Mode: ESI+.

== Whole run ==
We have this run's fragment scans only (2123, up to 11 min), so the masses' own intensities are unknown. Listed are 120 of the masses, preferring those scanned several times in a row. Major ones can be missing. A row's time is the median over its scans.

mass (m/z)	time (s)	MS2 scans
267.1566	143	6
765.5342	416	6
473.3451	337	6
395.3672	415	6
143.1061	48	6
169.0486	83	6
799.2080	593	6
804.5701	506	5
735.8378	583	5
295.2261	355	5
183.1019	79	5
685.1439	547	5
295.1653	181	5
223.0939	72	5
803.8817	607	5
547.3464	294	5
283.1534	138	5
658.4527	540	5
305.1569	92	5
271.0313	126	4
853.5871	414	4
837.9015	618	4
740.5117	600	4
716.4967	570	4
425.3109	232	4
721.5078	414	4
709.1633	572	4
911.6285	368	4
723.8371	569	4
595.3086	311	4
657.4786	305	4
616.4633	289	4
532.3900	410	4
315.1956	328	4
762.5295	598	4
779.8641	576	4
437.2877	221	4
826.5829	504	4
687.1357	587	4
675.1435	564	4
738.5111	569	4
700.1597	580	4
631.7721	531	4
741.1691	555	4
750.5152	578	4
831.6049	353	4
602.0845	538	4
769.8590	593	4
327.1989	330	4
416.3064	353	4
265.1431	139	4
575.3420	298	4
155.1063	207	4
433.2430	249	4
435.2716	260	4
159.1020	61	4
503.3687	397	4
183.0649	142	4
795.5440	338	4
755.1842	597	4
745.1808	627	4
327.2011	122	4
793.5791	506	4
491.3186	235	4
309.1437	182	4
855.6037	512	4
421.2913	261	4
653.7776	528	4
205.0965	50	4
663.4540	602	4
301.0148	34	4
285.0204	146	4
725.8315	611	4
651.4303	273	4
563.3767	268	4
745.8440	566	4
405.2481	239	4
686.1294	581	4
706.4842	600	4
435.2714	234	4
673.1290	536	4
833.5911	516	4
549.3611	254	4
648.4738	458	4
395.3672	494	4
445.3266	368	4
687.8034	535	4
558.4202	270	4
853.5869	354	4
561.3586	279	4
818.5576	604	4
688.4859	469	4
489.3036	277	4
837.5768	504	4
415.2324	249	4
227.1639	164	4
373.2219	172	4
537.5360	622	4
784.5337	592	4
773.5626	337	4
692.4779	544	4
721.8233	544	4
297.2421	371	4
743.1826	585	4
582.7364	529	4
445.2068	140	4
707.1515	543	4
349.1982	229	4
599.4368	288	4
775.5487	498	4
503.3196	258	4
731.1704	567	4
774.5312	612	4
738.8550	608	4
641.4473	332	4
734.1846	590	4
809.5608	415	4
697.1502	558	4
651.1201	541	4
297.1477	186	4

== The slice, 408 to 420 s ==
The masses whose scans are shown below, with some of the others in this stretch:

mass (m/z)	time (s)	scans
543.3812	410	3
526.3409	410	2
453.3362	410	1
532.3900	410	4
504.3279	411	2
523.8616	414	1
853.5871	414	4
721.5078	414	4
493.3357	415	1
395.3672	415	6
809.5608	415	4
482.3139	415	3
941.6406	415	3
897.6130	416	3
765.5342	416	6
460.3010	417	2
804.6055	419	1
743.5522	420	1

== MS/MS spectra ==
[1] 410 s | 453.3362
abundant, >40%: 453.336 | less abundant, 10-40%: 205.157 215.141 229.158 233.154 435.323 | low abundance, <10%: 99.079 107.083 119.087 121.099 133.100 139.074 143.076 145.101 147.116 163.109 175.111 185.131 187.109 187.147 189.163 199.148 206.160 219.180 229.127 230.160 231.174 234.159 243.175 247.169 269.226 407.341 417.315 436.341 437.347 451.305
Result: The ion is C30H45O3+. (p = 1.00).
Peak assignments:
m/z 453.336 C30H45O3+ (precursor)
m/z 435.323 C30H43O2+ (loss of H2O)
m/z 417.315 C30H41O+ (loss of 2 H2O)
m/z 269.226 C20H29+ (loss of C10H16O3)
m/z 247.169 C16H23O2+
m/z 243.175 C17H23O+
m/z 233.154 C15H21O2+
m/z 231.174 C16H23O+
m/z 229.158 C16H21O+
m/z 205.157 C14H21O+
m/z 189.163 C14H21+
m/z 187.147 C14H19+
m/z 185.131 C14H17+
m/z 175.111 C12H15O+
m/z 147.116 C11H15+
m/z 145.101 C11H13+

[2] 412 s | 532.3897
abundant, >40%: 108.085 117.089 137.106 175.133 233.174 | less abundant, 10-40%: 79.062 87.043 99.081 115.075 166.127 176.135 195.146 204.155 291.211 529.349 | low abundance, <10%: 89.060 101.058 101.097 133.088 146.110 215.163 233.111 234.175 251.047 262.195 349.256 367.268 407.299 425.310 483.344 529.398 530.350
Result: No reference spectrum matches. No confident formula. Low-mass fragments fit 115.075 C6H11O2+, 99.081 C6H11O+.

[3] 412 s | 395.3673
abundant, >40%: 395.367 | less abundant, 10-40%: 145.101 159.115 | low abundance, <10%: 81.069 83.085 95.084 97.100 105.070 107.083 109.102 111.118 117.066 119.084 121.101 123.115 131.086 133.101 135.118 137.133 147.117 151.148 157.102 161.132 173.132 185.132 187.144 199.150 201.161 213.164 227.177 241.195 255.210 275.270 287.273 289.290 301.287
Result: Ion formula probably C29H47+. (p = 0.88).
Peak assignments:
m/z 395.367 C29H47+ (precursor)
m/z 301.287 C22H37+ (loss of C7H10)
m/z 287.273 C21H35+ (loss of C8H12)
m/z 255.210 C19H27+ (loss of C10H20)
m/z 241.195 C18H25+ (loss of C11H22)
m/z 185.132 C14H17+
m/z 173.132 C13H17+
m/z 161.132 C12H17+
m/z 151.148 C11H19+
m/z 147.117 C11H15+
m/z 145.101 C11H13+
m/z 137.133 C10H17+
m/z 133.101 C10H13+
m/z 131.086 C10H11+
m/z 121.101 C9H13+
m/z 119.084 C9H11+
m/z 109.102 C8H13+
m/z 105.070 C8H9+
m/z 83.085 C6H11+
m/z 81.069 C6H9+
Chance of each structure:
19% Ikshusterol, CCC(CCC(C)C1CCC2C3C(O)C=C4CC(O)CCC4(C)C3CCC12C)C(C)C as [M+H-2H2O]+
4% Stigmast-4-ene-3,6-diol, CCC(CCC(C)C1CCC2C3CC(O)C4=CC(O)CCC4(C)C3CCC12C)C(C)C as [M+H-2H2O]+
4% CCC(CCC(C)C1CCC2C3C=CC4=CC=CCC4(C)C3CCC12C)C(C)C as [M+H]+
73% other

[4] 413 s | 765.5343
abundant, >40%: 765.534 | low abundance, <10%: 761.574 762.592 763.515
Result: Ion formula probably C38H78NaO13+. Another ion of the same compound would help confirm this.

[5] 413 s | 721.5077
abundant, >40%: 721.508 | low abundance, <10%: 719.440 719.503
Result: Ion formula probably C36H74NaO12+. Another ion of the same compound would help confirm this.

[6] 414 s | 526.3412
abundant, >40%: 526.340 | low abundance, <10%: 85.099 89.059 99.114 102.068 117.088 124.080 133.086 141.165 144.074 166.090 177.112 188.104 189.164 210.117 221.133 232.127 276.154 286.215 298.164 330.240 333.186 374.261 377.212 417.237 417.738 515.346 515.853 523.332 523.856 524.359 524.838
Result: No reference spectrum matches. No confident formula. Low-mass fragments fit 133.086 C6H13O3+, 89.059 C4H9O2+. Commonly read as 133.086 (polyethylene glycol unit), 89.059 (polyethylene glycol unit), though other structures fit.

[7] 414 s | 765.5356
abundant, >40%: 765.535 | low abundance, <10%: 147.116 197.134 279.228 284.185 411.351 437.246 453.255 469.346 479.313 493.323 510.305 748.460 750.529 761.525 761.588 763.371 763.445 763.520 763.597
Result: Ion formula probably C38H78NaO13+. Another ion of the same compound would help confirm this.

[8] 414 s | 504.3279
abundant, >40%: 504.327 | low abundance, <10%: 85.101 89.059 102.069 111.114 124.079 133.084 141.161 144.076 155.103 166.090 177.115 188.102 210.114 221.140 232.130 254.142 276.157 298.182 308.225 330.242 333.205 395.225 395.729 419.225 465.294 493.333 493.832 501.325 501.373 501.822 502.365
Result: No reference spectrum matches. No confident formula. Low-mass fragments fit 144.076 C5H10N3O2+, 89.059 C4H9O2+, 85.101 C6H13+. Commonly read as 89.059 (polyethylene glycol unit), though other structures fit.

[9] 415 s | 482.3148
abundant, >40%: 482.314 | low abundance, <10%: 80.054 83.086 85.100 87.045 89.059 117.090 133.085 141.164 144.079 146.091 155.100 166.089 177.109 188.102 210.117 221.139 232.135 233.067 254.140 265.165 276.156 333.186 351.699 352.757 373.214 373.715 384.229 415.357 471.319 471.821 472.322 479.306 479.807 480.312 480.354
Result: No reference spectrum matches. No confident formula. Low-mass fragments fit 146.091 C5H12N3O2+, 141.164 C10H21+, 89.059 C4H9O2+, 85.100 C6H13+, 83.086 C6H11+. Commonly read as 89.059 (polyethylene glycol unit), though other structures fit.

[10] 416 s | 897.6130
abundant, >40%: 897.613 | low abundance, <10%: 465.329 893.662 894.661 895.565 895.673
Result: Ion formula probably C44H90NaO16+. Another ion of the same compound would help confirm this.

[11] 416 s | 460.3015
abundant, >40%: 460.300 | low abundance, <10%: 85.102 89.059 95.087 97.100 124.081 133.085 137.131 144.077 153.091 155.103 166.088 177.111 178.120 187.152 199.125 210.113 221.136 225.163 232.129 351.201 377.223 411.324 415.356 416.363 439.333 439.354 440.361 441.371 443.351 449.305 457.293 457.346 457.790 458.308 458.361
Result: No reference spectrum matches. No confident formula. Low-mass fragments fit 97.100 C7H13+, 89.059 C4H9O2+, 85.102 C6H13+. Commonly read as 89.059 (polyethylene glycol unit), though other structures fit.

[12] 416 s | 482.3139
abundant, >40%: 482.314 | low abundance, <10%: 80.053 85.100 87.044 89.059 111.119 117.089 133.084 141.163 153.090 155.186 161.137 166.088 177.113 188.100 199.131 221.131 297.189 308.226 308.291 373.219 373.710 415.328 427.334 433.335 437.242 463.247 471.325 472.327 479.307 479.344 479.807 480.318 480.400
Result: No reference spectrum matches. No confident formula. Low-mass fragments fit 141.163 C10H21+, 89.059 C4H9O2+, 87.044 C4H7O2+, 85.100 C6H13+. Commonly read as 89.059 (polyethylene glycol unit), though other structures fit.

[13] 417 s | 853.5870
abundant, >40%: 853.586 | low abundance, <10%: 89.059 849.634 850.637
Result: Ion formula probably C42H86NaO15+. Another ion of the same compound would help confirm this.

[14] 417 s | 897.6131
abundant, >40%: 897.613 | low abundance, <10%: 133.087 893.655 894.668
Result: Ion formula probably C44H90NaO16+. Another ion of the same compound would help confirm this.

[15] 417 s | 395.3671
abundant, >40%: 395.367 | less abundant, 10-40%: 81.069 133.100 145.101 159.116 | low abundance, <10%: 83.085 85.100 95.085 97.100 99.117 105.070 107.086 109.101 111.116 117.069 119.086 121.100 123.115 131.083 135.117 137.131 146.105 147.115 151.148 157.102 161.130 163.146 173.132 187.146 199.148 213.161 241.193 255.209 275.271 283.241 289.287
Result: Ion formula probably C29H47+. (p = 0.88).
Peak assignments:
m/z 395.367 C29H47+ (precursor)
m/z 289.287 C21H37+ (loss of C8H10)
m/z 283.241 C21H31+ (loss of C8H16)
m/z 255.209 C19H27+ (loss of C10H20)
m/z 241.193 C18H25+ (loss of C11H22)
m/z 199.148 C15H19+ (loss of C14H28)
m/z 173.132 C13H17+
m/z 159.116 C12H15+
m/z 157.102 C12H13+
m/z 151.148 C11H19+
m/z 147.115 C11H15+
m/z 145.101 C11H13+
m/z 137.131 C10H17+
m/z 133.100 C10H13+
m/z 123.115 C9H15+
m/z 121.100 C9H13+
m/z 119.086 C9H11+
m/z 117.069 C9H9+
m/z 111.116 C8H15+
m/z 109.101 C8H13+
m/z 105.070 C8H9+
m/z 99.117 C7H15+
m/z 95.085 C7H11+
m/z 85.100 C6H13+
m/z 83.085 C6H11+
m/z 81.069 C6H9+
Chance of each structure:
19% Ikshusterol, CCC(CCC(C)C1CCC2C3C(O)C=C4CC(O)CCC4(C)C3CCC12C)C(C)C as [M+H-2H2O]+
4% Stigmast-4-ene-3,6-diol, CCC(CCC(C)C1CCC2C3CC(O)C4=CC(O)CCC4(C)C3CCC12C)C(C)C as [M+H-2H2O]+
4% CCC(CCC(C)C1CCC2C3C=CC4=CC=CCC4(C)C3CCC12C)C(C)C as [M+H]+
73% other

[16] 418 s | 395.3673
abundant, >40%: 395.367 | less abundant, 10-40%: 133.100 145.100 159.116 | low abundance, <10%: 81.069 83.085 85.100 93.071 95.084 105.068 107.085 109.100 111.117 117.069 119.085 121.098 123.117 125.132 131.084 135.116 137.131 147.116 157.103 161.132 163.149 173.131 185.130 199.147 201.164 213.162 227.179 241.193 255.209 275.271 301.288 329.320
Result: Ion formula probably C29H47+. (p = 0.88). Class: Steroids and steroid derivatives.
Peak assignments:
m/z 395.367 C29H47+ (precursor)
m/z 329.320 C24H41+ (loss of C5H6)
m/z 301.288 C22H37+ (loss of C7H10)
m/z 275.271 C20H35+ (loss of C9H12)
m/z 255.209 C19H27+ (loss of C10H20)
m/z 241.193 C18H25+ (loss of C11H22)
m/z 227.179 C17H23+ (loss of C12H24)
m/z 213.162 C16H21+ (loss of C13H26)
m/z 201.164 C15H21+ (loss of C14H26)
m/z 199.147 C15H19+ (loss of C14H28)
m/z 173.131 C13H17+
m/z 161.132 C12H17+
m/z 159.116 C12H15+
m/z 147.116 C11H15+
m/z 145.100 C11H13+
m/z 135.116 C10H15+
m/z 131.084 C10H11+
m/z 125.132 C9H17+
m/z 123.117 C9H15+
m/z 119.085 C9H11+
m/z 117.069 C9H9+
m/z 111.117 C8H15+
m/z 109.100 C8H13+
m/z 107.085 C8H11+
m/z 95.084 C7H11+
m/z 93.071 C7H9+
m/z 85.100 C6H13+
m/z 83.085 C6H11+
m/z 81.069 C6H9+
Chance of each structure:
19% Ikshusterol, CCC(CCC(C)C1CCC2C3C(O)C=C4CC(O)CCC4(C)C3CCC12C)C(C)C as [M+H-2H2O]+
4% Stigmast-4-ene-3,6-diol, CCC(CCC(C)C1CCC2C3CC(O)C4=CC(O)CCC4(C)C3CCC12C)C(C)C as [M+H-2H2O]+
4% CCC(CCC(C)C1CCC2C3C=CC4=CC=CCC4(C)C3CCC12C)C(C)C as [M+H]+
73% other

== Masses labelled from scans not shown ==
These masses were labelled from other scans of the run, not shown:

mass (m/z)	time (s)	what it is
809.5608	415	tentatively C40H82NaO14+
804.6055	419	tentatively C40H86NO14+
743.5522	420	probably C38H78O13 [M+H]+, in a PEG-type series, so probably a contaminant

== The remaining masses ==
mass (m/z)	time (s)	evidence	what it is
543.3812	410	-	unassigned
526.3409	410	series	probably an ethoxylated polymer, one of a series with steps of C2H4O
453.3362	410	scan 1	C30H45O3+
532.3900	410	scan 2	unassigned
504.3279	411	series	probably an ethoxylated polymer, one of a series with steps of C2H4O
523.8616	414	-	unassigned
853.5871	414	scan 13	tentatively C42H86NaO15+
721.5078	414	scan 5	tentatively C36H74NaO12+
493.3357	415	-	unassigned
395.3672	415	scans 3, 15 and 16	tentatively C29H47+
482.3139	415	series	probably an ethoxylated polymer, one of a series with steps of C2H4O
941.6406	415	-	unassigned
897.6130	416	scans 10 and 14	tentatively C44H90NaO16+
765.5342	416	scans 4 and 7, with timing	probably [M+Na]+ of the molecule that gives 743.5522 (C38H78O13), in a PEG-type series, so probably a contaminant
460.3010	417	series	probably an ethoxylated polymer, one of a series with steps of C2H4O

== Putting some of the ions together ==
- At 420 s, 2 masses probably come from one molecule, C38H78O13, in a PEG-type series, so probably a contaminant: 743.5522 [M+H]+ and 765.5342 [M+Na]+.